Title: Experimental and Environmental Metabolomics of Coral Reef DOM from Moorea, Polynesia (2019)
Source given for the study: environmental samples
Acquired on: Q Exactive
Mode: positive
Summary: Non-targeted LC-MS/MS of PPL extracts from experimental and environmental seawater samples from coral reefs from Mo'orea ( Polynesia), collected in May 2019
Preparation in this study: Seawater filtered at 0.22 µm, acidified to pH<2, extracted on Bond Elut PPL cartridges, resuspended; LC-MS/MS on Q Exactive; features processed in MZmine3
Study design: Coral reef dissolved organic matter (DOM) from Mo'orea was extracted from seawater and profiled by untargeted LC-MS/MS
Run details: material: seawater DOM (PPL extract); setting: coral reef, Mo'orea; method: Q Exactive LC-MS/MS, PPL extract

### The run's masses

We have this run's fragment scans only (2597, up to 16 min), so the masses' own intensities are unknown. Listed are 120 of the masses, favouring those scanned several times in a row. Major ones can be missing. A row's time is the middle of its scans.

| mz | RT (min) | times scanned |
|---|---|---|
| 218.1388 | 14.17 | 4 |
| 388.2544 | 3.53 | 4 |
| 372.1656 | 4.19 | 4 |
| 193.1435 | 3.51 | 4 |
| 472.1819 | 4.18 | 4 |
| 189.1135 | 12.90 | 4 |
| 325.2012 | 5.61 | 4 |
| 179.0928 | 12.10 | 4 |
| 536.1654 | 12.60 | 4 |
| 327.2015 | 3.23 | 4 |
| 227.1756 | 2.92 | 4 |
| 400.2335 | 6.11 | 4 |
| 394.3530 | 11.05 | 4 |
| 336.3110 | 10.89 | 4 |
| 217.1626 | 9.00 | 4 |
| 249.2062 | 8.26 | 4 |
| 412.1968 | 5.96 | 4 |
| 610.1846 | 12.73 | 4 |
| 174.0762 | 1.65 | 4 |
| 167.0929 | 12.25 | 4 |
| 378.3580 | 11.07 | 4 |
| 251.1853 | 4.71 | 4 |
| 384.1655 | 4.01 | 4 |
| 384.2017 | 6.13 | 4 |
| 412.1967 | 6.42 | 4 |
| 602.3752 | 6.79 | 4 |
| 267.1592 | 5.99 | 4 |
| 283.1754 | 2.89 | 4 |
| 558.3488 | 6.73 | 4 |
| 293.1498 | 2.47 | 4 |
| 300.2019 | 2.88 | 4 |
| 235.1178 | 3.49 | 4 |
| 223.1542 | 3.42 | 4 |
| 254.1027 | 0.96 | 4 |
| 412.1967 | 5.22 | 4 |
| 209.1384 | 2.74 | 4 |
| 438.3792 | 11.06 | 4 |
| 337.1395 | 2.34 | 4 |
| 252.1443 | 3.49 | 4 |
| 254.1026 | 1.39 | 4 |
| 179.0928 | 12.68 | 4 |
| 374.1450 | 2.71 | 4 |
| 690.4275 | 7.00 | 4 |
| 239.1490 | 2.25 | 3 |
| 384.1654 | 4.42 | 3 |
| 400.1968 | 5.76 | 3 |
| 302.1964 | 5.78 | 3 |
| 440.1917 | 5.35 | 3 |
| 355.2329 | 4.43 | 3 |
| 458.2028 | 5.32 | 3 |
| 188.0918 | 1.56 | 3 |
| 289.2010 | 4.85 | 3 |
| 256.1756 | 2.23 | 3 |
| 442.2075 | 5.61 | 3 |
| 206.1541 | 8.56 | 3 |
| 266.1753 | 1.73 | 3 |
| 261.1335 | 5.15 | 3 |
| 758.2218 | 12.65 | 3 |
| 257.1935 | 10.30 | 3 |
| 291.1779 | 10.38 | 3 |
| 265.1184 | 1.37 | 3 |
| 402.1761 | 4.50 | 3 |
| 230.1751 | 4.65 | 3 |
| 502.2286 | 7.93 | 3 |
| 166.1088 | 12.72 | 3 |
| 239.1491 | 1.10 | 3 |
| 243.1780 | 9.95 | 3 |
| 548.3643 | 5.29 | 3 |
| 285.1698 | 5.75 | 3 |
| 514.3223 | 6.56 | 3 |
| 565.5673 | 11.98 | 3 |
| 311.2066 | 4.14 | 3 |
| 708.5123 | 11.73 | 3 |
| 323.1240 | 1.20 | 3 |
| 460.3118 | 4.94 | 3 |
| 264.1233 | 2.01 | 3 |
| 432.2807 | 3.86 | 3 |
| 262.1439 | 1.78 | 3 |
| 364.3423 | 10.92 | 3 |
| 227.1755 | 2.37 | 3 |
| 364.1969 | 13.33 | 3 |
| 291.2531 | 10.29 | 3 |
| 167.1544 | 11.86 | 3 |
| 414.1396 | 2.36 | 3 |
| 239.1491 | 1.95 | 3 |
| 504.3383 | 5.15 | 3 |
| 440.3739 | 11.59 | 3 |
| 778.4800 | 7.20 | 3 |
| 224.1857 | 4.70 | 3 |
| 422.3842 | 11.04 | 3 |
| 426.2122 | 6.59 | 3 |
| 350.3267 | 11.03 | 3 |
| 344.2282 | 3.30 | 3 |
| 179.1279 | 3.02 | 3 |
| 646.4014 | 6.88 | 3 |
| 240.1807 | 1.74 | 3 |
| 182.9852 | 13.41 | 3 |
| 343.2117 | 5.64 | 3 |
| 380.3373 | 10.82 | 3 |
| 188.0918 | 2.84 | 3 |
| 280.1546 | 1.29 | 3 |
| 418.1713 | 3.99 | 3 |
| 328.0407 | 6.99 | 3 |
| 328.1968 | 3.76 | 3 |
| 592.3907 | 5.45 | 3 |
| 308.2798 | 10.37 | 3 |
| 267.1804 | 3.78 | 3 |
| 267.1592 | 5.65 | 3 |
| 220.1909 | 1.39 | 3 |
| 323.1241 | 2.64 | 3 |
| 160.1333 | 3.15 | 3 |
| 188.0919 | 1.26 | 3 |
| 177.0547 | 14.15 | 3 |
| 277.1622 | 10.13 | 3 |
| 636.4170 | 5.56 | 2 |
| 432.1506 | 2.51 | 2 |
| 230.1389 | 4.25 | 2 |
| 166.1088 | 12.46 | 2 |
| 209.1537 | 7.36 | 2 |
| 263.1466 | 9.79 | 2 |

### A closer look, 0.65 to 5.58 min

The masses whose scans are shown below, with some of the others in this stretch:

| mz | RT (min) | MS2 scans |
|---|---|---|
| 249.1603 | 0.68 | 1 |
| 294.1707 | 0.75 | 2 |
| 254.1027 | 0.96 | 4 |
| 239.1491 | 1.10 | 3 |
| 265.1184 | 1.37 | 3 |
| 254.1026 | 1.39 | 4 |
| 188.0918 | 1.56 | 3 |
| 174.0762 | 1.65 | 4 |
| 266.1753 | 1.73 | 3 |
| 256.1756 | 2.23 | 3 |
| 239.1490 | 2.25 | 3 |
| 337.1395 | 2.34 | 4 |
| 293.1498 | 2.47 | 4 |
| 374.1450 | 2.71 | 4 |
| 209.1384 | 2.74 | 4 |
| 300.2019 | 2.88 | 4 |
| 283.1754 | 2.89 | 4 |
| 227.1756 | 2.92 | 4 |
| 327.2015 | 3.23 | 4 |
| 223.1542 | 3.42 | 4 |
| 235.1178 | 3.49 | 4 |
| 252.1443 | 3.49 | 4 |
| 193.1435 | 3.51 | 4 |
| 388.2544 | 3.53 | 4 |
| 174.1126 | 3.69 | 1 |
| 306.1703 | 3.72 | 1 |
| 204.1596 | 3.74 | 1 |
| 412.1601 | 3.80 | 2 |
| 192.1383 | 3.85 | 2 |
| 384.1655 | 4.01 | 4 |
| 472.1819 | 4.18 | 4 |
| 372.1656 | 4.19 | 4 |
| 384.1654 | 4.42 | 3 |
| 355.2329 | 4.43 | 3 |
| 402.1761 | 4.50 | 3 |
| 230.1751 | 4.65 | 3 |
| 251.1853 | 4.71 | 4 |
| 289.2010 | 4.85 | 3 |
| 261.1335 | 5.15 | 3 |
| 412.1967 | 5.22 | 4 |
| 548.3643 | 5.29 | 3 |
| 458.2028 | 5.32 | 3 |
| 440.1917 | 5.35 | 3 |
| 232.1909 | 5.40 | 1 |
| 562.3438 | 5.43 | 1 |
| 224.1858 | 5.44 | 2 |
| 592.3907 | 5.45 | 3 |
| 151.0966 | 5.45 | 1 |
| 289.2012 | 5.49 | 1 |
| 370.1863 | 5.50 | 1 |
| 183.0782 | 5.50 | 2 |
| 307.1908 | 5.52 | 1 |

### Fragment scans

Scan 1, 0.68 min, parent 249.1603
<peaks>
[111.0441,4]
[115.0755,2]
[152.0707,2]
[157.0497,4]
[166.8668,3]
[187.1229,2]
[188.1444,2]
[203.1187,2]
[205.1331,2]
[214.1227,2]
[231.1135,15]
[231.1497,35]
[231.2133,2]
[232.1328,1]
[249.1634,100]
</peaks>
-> Precursor loses H2O to 231.1497. Fragments with one fitting formula: 152.0707 C8H10NO2+, 115.0755 C6H11O2+, 111.0441 C6H7O2+. Formula: undetermined. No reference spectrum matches.

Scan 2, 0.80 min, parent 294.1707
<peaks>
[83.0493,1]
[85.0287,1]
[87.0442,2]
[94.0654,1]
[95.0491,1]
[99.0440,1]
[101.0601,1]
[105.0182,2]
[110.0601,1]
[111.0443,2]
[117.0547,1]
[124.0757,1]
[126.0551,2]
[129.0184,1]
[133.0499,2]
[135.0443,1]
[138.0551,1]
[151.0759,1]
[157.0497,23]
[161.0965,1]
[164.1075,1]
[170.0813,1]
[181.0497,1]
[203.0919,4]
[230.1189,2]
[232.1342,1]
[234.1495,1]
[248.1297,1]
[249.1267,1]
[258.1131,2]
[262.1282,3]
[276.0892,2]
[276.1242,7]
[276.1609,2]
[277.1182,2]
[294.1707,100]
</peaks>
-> Best ion formula, uncertain: C16H24NO4+. This scan alone may not settle the call. Confidence 0.78.
Annotated peaks:
  m/z 294.1707 C16H24NO4+ (precursor)
  m/z 234.1495 C14H20NO2+ (loss of C2H4O2)
  m/z 232.1342 C14H18NO2+ (loss of C2H6O2)
  m/z 181.0497 C9H9O4+
  m/z 170.0813 C8H12NO3+
  m/z 164.1075 C10H14NO+
  m/z 161.0965 C11H13O+
  m/z 157.0497 C7H9O4+
  m/z 151.0759 C9H11O2+
  m/z 138.0551 C7H8NO2+
  m/z 135.0443 C8H7O2+
  m/z 133.0499 C5H9O4+
  m/z 129.0184 C5H5O4+
  m/z 126.0551 C6H8NO2+
  m/z 124.0757 C7H10NO+
  m/z 117.0547 C5H9O3+
  m/z 111.0443 C6H7O2+
  m/z 110.0601 C6H8NO+
  m/z 105.0182 C3H5O4+
  m/z 101.0601 C5H9O2+
  m/z 99.0440 C5H7O2+
  m/z 95.0491 C6H7O+
  m/z 94.0654 C6H8N+
  m/z 87.0442 C4H7O2+
  m/z 85.0287 C4H5O2+
  m/z 83.0493 C5H7O+

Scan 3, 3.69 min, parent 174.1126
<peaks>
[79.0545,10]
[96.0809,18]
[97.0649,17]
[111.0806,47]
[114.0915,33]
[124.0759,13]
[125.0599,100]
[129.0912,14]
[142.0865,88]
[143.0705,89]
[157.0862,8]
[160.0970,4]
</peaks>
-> Likely formula C8H15NO3 ([M+H]+, ion C8H16NO3+). Confidence 0.90.
Annotated peaks:
  m/z 160.0970 C7H14NO3+ (loss of CH2)
  m/z 157.0862 C8H13O3+ (loss of NH3)
  m/z 143.0705 C7H11O3+ (loss of CH5N)
  m/z 142.0865 C7H12NO2+ (loss of CH4O)
  m/z 129.0912 C7H13O2+ (loss of CH3NO)
  m/z 125.0599 C7H9O2+
  m/z 124.0759 C7H10NO+
  m/z 114.0915 C6H12NO+ (loss of C2H4O2)
  m/z 111.0806 C7H11O+ (loss of CH5NO2)
  m/z 97.0649 C6H9O+ (loss of C2H7NO2)
  m/z 96.0809 C6H10N+ (loss of C2H6O3)
  m/z 79.0545 C6H7+

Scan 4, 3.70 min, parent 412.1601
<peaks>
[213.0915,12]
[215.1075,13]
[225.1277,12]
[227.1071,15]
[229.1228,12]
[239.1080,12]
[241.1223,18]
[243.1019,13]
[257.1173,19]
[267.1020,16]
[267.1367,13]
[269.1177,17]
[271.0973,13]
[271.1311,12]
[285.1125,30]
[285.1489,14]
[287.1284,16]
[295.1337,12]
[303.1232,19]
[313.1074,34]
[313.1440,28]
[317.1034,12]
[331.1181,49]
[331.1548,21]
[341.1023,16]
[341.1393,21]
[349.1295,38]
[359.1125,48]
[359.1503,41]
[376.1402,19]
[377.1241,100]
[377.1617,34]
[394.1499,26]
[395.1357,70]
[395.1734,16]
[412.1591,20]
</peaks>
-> Ion formula C19H26NO9+; adduct and structure open. Confidence 0.99.
Annotated peaks:
  m/z 412.1591 C19H26NO9+ (precursor)
  m/z 394.1499 C19H24NO8+ (loss of H2O)
  m/z 377.1241 C19H21O8+ (loss of H2O + NH3)
  m/z 376.1402 C19H22NO7+ (loss of 2 H2O)
  m/z 359.1125 C19H19O7+ (loss of 2 H2O + NH3)
  m/z 349.1295 C18H21O7+ (loss of CH5NO2)
  m/z 341.1023 C19H17O6+
  m/z 331.1181 C18H19O6+
  m/z 313.1074 C18H17O5+
  m/z 303.1232 C17H19O5+
  m/z 287.1284 C17H19O4+
  m/z 285.1489 C18H21O3+
  m/z 285.1125 C17H17O4+
  m/z 271.0973 C16H15O4+
  m/z 269.1177 C17H17O3+
  m/z 267.1020 C17H15O3+
  m/z 257.1173 C16H17O3+
  m/z 243.1019 C15H15O3+
  m/z 241.1223 C16H17O2+
  m/z 229.1228 C15H17O2+
  m/z 227.1071 C15H15O2+
  m/z 225.1277 C16H17O+
  m/z 215.1075 C14H15O2+
  m/z 213.0915 C14H13O2+

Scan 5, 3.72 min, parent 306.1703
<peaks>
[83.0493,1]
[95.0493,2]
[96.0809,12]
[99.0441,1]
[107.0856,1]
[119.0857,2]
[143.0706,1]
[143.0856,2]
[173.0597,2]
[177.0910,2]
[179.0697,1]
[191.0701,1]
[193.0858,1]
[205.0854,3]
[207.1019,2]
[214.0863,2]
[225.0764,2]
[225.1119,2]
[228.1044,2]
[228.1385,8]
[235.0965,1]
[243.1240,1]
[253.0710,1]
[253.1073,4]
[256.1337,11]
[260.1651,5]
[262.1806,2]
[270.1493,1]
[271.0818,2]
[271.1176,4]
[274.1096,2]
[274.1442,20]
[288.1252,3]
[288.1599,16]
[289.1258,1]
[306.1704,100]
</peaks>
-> Likely formula C17H23NO4 ([M+H]+, ion C17H24NO4+). Confidence 0.89.
Annotated peaks:
  m/z 306.1704 C17H24NO4+ (precursor)
  m/z 288.1599 C17H22NO3+ (loss of H2O)
  m/z 274.1442 C16H20NO3+ (loss of CH4O)
  m/z 270.1493 C17H20NO2+ (loss of 2 H2O)
  m/z 262.1806 C16H24NO2+ (loss of CO2)
  m/z 260.1651 C16H22NO2+ (loss of CH2O2)
  m/z 256.1337 C16H18NO2+
  m/z 235.0965 C13H15O4+ (loss of C4H9N)
  m/z 228.1385 C15H18NO+ (loss of C2H6O3)
  m/z 225.1119 C12H17O4+ (loss of C5H7N)
  m/z 207.1019 C12H15O3+ (loss of C5H9NO)
  m/z 205.0854 C12H13O3+
  m/z 193.0858 C11H13O3+
  m/z 191.0701 C11H11O3+
  m/z 179.0697 C10H11O3+
  m/z 177.0910 C11H13O2+
  m/z 173.0597 C11H9O2+
  m/z 143.0856 C11H11+
  m/z 143.0706 C7H11O3+
  m/z 119.0857 C9H11+
  m/z 107.0856 C8H11+
  m/z 99.0441 C5H7O2+
  m/z 96.0809 C6H10N+
  m/z 95.0493 C6H7O+
  m/z 83.0493 C5H7O+

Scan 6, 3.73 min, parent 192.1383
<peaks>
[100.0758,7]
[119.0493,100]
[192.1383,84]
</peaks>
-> Ion formula C12H18NO+; adduct and structure open. Confidence 1.00.
Annotated peaks:
  m/z 192.1383 C12H18NO+ (precursor)
  m/z 119.0493 C8H7O+ (loss of C4H11N)
  m/z 100.0758 C5H10NO+ (loss of C7H8)

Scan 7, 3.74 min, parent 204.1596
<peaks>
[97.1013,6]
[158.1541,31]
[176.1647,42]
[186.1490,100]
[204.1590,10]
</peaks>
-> Likely formula C10H21NO3 ([M+H]+, ion C10H22NO3+). Confidence 0.98.
Annotated peaks:
  m/z 204.1590 C10H22NO3+ (precursor)
  m/z 186.1490 C10H20NO2+ (loss of H2O)
  m/z 176.1647 C9H22NO2+ (loss of CO)
  m/z 158.1541 C9H20NO+ (loss of CH2O2)
  m/z 97.1013 C7H13+

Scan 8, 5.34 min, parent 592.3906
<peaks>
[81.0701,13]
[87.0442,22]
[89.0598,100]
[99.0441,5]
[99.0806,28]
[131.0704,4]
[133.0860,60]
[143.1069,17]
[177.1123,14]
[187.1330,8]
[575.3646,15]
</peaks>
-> Likely formula C26H54O13 ([M+NH4]+, ion C26H58NO13+). Confidence 0.99. Likely class: Organooxygen compounds.
Annotated peaks:
  m/z 575.3646 C26H55O13+ (loss of NH3)
  m/z 187.1330 C10H19O3+
  m/z 177.1123 C8H17O4+
  m/z 143.1069 C8H15O2+
  m/z 133.0860 C6H13O3+
  m/z 131.0704 C6H11O3+
  m/z 99.0806 C6H11O+
  m/z 99.0441 C5H7O2+
  m/z 89.0598 C4H9O2+
  m/z 87.0442 C4H7O2+
  m/z 81.0701 C6H9+

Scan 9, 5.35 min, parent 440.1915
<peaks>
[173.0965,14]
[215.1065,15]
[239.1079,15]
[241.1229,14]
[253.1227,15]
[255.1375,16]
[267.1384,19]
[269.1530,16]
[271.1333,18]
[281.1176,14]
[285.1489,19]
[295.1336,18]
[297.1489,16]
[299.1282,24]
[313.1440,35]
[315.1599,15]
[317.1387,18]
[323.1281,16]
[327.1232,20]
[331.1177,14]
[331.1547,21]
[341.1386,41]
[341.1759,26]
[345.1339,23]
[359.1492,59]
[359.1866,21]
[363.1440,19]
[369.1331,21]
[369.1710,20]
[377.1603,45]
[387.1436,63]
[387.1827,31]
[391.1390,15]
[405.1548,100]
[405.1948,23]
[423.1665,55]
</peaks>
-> Likely formula C21H26O9 ([M+NH4]+, ion C21H30NO9+). Confidence 0.98.
Annotated peaks:
  m/z 423.1665 C21H27O9+ (loss of NH3)
  m/z 405.1548 C21H25O8+ (loss of H2O + NH3)
  m/z 391.1390 C20H23O8+
  m/z 387.1436 C21H23O7+ (loss of 2 H2O + NH3)
  m/z 377.1603 C20H25O7+ (loss of CH5NO2)
  m/z 369.1331 C21H21O6+
  m/z 363.1440 C19H23O7+ (loss of C2H7NO2)
  m/z 359.1492 C20H23O6+
  m/z 345.1339 C19H21O6+
  m/z 341.1386 C20H21O5+
  m/z 331.1547 C19H23O5+
  m/z 331.1177 C18H19O6+
  m/z 327.1232 C19H19O5+
  m/z 323.1281 C20H19O4+
  m/z 317.1387 C18H21O5+
  m/z 315.1599 C19H23O4+
  m/z 313.1440 C19H21O4+
  m/z 299.1282 C18H19O4+
  m/z 297.1489 C19H21O3+
  m/z 295.1336 C19H19O3+
  m/z 285.1489 C18H21O3+
  m/z 281.1176 C18H17O3+
  m/z 271.1333 C17H19O3+
  m/z 269.1530 C18H21O2+
  m/z 267.1384 C18H19O2+
  m/z 255.1375 C17H19O2+
  m/z 241.1229 C16H17O2+
  m/z 239.1079 C16H15O2+
  m/z 215.1065 C14H15O2+
  m/z 173.0965 C12H13O+

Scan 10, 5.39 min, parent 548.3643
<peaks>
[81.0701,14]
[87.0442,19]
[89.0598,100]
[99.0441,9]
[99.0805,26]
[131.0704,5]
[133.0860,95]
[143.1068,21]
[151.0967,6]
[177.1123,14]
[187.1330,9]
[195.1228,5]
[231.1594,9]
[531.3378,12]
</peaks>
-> Likely formula C24H50O12 ([M+NH4]+, ion C24H54NO12+). Confidence 0.99.
Annotated peaks:
  m/z 531.3378 C24H51O12+ (loss of NH3)
  m/z 231.1594 C12H23O4+
  m/z 195.1228 C8H19O5+
  m/z 187.1330 C10H19O3+
  m/z 177.1123 C8H17O4+
  m/z 151.0967 C6H15O4+
  m/z 143.1068 C8H15O2+
  m/z 133.0860 C6H13O3+
  m/z 131.0704 C6H11O3+
  m/z 99.0805 C6H11O+
  m/z 99.0441 C5H7O2+
  m/z 89.0598 C4H9O2+
  m/z 87.0442 C4H7O2+
  m/z 81.0701 C6H9+

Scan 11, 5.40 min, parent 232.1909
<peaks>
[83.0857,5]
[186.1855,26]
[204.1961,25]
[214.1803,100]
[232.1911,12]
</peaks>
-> Likely formula C12H25NO3 ([M+H]+, ion C12H26NO3+). Confidence 0.96. Likely class: Carboxylic acids and derivatives.
Chance of each structure for C12H25NO3 [M+H]+:
  CCCCCCCC(O)CNC(C)C(=O)O (in silico): 0.07
  2-amino-3-hydroxydodecanoic acid, CCCCCCCCCC(O)C(N)C(=O)O: 0.06
  CCCCCCCCNC(C(=O)O)C(C)O: 0.05
  other: 0.82
Annotated peaks:
  m/z 232.1911 C12H26NO3+ (precursor)
  m/z 214.1803 C12H24NO2+ (loss of H2O)
  m/z 204.1961 C11H26NO2+ (loss of CO)
  m/z 186.1855 C11H24NO+ (loss of CH2O2)
  m/z 83.0857 C6H11+

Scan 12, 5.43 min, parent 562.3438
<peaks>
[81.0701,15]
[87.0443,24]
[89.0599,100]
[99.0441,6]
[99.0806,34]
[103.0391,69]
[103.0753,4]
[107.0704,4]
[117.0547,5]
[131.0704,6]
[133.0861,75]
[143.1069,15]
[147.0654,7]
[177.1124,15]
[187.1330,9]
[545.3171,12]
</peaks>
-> Likely formula C24H48O13 ([M+NH4]+, ion C24H52NO13+). Confidence 1.00.
Annotated peaks:
  m/z 545.3171 C24H49O13+ (loss of NH3)
  m/z 187.1330 C10H19O3+
  m/z 177.1124 C8H17O4+
  m/z 147.0654 C6H11O4+
  m/z 143.1069 C8H15O2+
  m/z 133.0861 C6H13O3+
  m/z 131.0704 C6H11O3+
  m/z 117.0547 C5H9O3+
  m/z 107.0704 C4H11O3+
  m/z 103.0753 C5H11O2+
  m/z 103.0391 C4H7O3+
  m/z 99.0806 C6H11O+
  m/z 99.0441 C5H7O2+
  m/z 89.0599 C4H9O2+
  m/z 87.0443 C4H7O2+
  m/z 81.0701 C6H9+

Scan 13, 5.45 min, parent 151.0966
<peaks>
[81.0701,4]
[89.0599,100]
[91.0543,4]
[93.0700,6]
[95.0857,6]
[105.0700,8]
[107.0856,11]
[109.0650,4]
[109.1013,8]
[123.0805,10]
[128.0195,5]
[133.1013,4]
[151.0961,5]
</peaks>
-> Ion formula C6H15O4+; adduct and structure open. Confidence 1.00. Likely class: Organooxygen compounds. May be an in-source fragment.
Annotated peaks:
  m/z 151.0961 C6H15O4+ (precursor)
  m/z 89.0599 C4H9O2+ (loss of C2H6O2)

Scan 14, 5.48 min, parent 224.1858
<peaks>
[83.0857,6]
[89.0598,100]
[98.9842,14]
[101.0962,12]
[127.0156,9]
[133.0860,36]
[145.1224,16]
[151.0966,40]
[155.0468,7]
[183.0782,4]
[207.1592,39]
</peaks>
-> C10H22O4, seen as [M+NH4]+; assigned to Triethylene glycol monobutyl ether, CCCCOCCOCCOCCO. Confidence 0.96.
Chance of each structure for C10H22O4 [M+NH4]+:
  Triethylene glycol monobutyl ether, CCCCOCCOCCOCCO: 0.96
  other: 0.04
Annotated peaks:
  m/z 207.1592 C10H23O4+ (loss of NH3)
  m/z 151.0966 C6H15O4+ (*OCCOCCOCCO)
  m/z 145.1224 C8H17O2+ (*CCOCCOCCCC)
  m/z 101.0962 C6H13O+ (*CCOCCCC)
  m/z 89.0598 C4H9O2+ (*CCOCCO)
  m/z 83.0857 C6H11+

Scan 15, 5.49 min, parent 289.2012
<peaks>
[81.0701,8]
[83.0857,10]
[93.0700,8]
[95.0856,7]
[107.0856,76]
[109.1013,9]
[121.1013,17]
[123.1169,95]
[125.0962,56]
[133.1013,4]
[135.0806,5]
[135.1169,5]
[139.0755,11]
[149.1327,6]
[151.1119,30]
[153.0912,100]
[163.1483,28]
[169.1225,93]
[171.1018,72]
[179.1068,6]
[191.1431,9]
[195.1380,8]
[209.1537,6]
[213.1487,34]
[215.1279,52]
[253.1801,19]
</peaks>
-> Likely formula C15H28O5 ([M+H]+, ion C15H29O5+). Confidence 0.91.
Annotated peaks:
  m/z 253.1801 C15H25O3+ (loss of 2 H2O)
  m/z 215.1279 C11H19O4+ (loss of C4H10O)
  m/z 213.1487 C12H21O3+ (loss of C3H8O2)
  m/z 209.1537 C13H21O2+
  m/z 195.1380 C12H19O2+
  m/z 191.1431 C13H19O+
  m/z 171.1018 C9H15O3+
  m/z 169.1225 C10H17O2+
  m/z 163.1483 C12H19+
  m/z 153.0912 C9H13O2+
  m/z 151.1119 C10H15O+
  m/z 149.1327 C11H17+
  m/z 139.0755 C8H11O2+
  m/z 135.1169 C10H15+
  m/z 135.0806 C9H11O+
  m/z 133.1013 C10H13+
  m/z 125.0962 C8H13O+
  m/z 123.1169 C9H15+
  m/z 121.1013 C9H13+
  m/z 109.1013 C8H13+
  m/z 107.0856 C8H11+
  m/z 95.0856 C7H11+
  m/z 93.0700 C7H9+
  m/z 83.0857 C6H11+
  m/z 81.0701 C6H9+

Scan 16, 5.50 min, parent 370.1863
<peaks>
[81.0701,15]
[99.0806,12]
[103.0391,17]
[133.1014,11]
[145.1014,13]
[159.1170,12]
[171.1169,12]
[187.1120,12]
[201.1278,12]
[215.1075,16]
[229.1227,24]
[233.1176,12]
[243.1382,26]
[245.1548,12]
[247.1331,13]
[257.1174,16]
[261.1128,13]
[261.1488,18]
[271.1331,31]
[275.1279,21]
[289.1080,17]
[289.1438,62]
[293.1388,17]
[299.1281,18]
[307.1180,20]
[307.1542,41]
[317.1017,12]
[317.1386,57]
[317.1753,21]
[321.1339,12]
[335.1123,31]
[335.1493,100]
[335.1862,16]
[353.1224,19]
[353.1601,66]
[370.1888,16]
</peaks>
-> Likely formula C18H24O7 ([M+NH4]+, ion C18H28NO7+). Confidence 0.98.
Annotated peaks:
  m/z 370.1888 C18H28NO7+ (precursor)
  m/z 353.1601 C18H25O7+ (loss of NH3)
  m/z 335.1493 C18H23O6+ (loss of H2O + NH3)
  m/z 321.1339 C17H21O6+
  m/z 317.1386 C18H21O5+ (loss of 2 H2O + NH3)
  m/z 307.1542 C17H23O5+ (loss of CH5NO2)
  m/z 307.1180 C16H19O6+
  m/z 299.1281 C18H19O4+
  m/z 293.1388 C16H21O5+ (loss of C2H7NO2)
  m/z 289.1438 C17H21O4+
  m/z 289.1080 C16H17O5+
  m/z 275.1279 C16H19O4+
  m/z 271.1331 C17H19O3+
  m/z 261.1488 C16H21O3+
  m/z 261.1128 C15H17O4+
  m/z 257.1174 C16H17O3+
  m/z 247.1331 C15H19O3+
  m/z 245.1548 C16H21O2+
  m/z 243.1382 C16H19O2+
  m/z 233.1176 C14H17O3+
  m/z 229.1227 C15H17O2+
  m/z 201.1278 C14H17O+
  m/z 187.1120 C13H15O+
  m/z 171.1169 C13H15+
  m/z 159.1170 C12H15+
  m/z 145.1014 C11H13+
  m/z 133.1014 C10H13+
  m/z 103.0391 C4H7O3+
  m/z 99.0806 C6H11O+
  m/z 81.0701 C6H9+

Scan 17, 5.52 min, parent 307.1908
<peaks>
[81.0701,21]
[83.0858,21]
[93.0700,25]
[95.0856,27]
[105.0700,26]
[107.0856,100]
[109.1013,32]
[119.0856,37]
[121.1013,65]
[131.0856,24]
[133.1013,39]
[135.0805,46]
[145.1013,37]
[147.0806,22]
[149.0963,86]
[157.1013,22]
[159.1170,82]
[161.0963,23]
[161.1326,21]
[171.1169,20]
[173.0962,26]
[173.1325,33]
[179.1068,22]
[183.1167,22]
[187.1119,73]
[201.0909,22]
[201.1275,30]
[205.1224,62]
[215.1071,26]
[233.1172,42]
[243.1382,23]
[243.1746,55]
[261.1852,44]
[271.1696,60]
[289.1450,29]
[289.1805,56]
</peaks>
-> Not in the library, but it fragments like Damsin (C=C1C(=O)OC2C1CCC(C)C1CCC(=O)C12C) offset by +58.0419 = +C3H6O. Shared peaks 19, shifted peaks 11. Formula C18H26O4, [M+H]+. The scaffold is a hypothesis.
Annotated peaks:
  m/z 289.1805 C18H25O3+ (loss of H2O)
  m/z 271.1696 C18H23O2+ (loss of 2 H2O)
  m/z 261.1852 C17H25O2+ (loss of CH2O2)
  m/z 243.1746 C17H23O+ (loss of CH2O2 + H2O)
  m/z 233.1172 C14H17O3+ (loss of C4H10O)
  m/z 205.1224 C13H17O2+
  m/z 201.1275 C14H17O+
  m/z 187.1119 C13H15O+
  m/z 179.1068 C11H15O2+
  m/z 173.0962 C12H13O+
  m/z 171.1169 C13H15+
  m/z 161.1326 C12H17+
  m/z 161.0963 C11H13O+
  m/z 159.1170 C12H15+
  m/z 157.1013 C12H13+
  m/z 149.0963 C10H13O+
  m/z 147.0806 C10H11O+
  m/z 145.1013 C11H13+
  m/z 135.0805 C9H11O+
  m/z 133.1013 C10H13+
  m/z 131.0856 C10H11+
  m/z 121.1013 C9H13+
  m/z 119.0856 C9H11+
  m/z 107.0856 C8H11+
  m/z 105.0700 C8H9+
  m/z 95.0856 C7H11+
  m/z 93.0700 C7H9+
  m/z 81.0701 C6H9+

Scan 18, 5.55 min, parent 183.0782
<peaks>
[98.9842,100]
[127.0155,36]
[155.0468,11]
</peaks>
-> C6H15O4P, seen as [M+H]+; assigned to Triethyl phosphate, CCOP(=O)(OCC)OCC. Confidence 0.98.
Chance of each structure for C6H15O4P [M+H]+:
  Triethyl phosphate, CCOP(=O)(OCC)OCC: 0.98
  other: 0.02
Annotated peaks:
  m/z 155.0468 C4H12O4P+ (loss of C2H4)
  m/z 127.0155 C2H8O4P+ (loss of C4H8)
  m/z 98.9842 H4O4P+ (loss of C6H12)

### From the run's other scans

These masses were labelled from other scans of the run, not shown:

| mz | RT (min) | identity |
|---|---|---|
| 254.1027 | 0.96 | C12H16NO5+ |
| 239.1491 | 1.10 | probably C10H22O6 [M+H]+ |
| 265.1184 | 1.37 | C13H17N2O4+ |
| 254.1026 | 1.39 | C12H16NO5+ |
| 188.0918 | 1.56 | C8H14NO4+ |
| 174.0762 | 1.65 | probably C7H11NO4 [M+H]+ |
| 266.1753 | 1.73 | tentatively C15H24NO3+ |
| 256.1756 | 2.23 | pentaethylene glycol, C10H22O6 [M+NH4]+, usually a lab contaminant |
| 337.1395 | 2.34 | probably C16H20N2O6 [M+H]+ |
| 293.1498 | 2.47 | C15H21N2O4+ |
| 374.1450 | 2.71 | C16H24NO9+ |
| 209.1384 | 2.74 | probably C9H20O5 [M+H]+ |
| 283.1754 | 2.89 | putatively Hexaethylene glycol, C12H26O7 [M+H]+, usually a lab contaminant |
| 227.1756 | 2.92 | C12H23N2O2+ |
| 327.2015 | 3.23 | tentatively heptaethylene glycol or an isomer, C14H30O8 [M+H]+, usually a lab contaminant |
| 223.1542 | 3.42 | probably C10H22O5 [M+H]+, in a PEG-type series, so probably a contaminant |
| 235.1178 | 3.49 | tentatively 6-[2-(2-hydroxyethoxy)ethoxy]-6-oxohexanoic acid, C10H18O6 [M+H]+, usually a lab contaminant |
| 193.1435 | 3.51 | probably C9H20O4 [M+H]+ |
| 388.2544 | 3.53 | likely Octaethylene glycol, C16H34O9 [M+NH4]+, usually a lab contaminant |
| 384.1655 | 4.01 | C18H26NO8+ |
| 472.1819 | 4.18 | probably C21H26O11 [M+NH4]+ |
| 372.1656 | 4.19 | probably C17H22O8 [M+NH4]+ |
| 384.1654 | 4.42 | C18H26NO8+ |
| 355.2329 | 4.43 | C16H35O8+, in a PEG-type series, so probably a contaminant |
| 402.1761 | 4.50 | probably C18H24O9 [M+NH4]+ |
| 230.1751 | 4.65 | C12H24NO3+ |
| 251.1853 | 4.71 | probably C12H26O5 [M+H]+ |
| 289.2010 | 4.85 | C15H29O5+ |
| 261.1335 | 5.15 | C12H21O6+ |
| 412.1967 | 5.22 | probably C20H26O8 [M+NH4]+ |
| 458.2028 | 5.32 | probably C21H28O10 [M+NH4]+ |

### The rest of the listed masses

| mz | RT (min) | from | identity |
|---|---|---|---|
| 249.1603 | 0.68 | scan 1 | unknown |
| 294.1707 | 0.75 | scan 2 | tentatively C16H24NO4+ |
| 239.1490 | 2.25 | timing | probably [M+H]+ of the molecule that gives 256.1756 (pentaethylene glycol), usually a lab contaminant |
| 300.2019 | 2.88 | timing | probably [M+NH4]+ of the molecule that gives 283.1754 (putatively Hexaethylene glycol), usually a lab contaminant |
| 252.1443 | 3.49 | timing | probably [M+NH4]+ of the molecule that gives 235.1178 (C10H18O6), usually a lab contaminant |
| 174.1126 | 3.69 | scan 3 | probably C8H15NO3 [M+H]+ |
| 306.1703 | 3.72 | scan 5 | probably C17H23NO4 [M+H]+ |
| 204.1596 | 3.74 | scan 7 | probably C10H21NO3 [M+H]+ |
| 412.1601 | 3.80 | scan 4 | C19H26NO9+ |
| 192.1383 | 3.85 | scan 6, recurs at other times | C12H18NO+ (perhaps background, or a peak's tail) |
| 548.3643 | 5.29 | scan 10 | probably C24H50O12 [M+NH4]+, in a PEG-type series, so probably a contaminant |
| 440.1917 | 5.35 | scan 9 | probably C21H26O9 [M+NH4]+ |
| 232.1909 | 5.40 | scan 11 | probably C12H25NO3 [M+H]+ |
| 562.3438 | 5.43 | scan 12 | probably C24H48O13 [M+NH4]+, in a PEG-type series, so probably a contaminant |
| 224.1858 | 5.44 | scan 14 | Triethylene glycol monobutyl ether, C10H22O4 [M+NH4]+, usually a lab contaminant |
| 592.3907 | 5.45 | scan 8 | probably C26H54O13 [M+NH4]+, in a PEG-type series, so probably a contaminant |
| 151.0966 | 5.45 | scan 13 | C6H15O4+ |
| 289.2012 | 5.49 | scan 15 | probably C15H28O5 [M+H]+ |
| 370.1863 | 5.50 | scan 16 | probably C18H24O7 [M+NH4]+ |
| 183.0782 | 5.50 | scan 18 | Triethyl phosphate, C6H15O4P [M+H]+, usually a lab contaminant |
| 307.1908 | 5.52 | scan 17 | probably C18H26O4 [M+H]+ |

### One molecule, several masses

- At 2.23 min, 2 masses probably come from one molecule, pentaethylene glycol (C10H22O6), usually a lab contaminant: 256.1756 [M+NH4]+ and 239.1490 [M+H]+.
- At 2.89 min, 2 masses probably come from one molecule, putatively Hexaethylene glycol (C12H26O7), usually a lab contaminant: 283.1754 [M+H]+ and 300.2019 [M+NH4]+.
- At 3.49 min, 2 masses probably come from one molecule, tentatively 6-[2-(2-hydroxyethoxy)ethoxy]-6-oxohexanoic acid (C10H18O6), usually a lab contaminant: 235.1178 [M+H]+ and 252.1443 [M+NH4]+.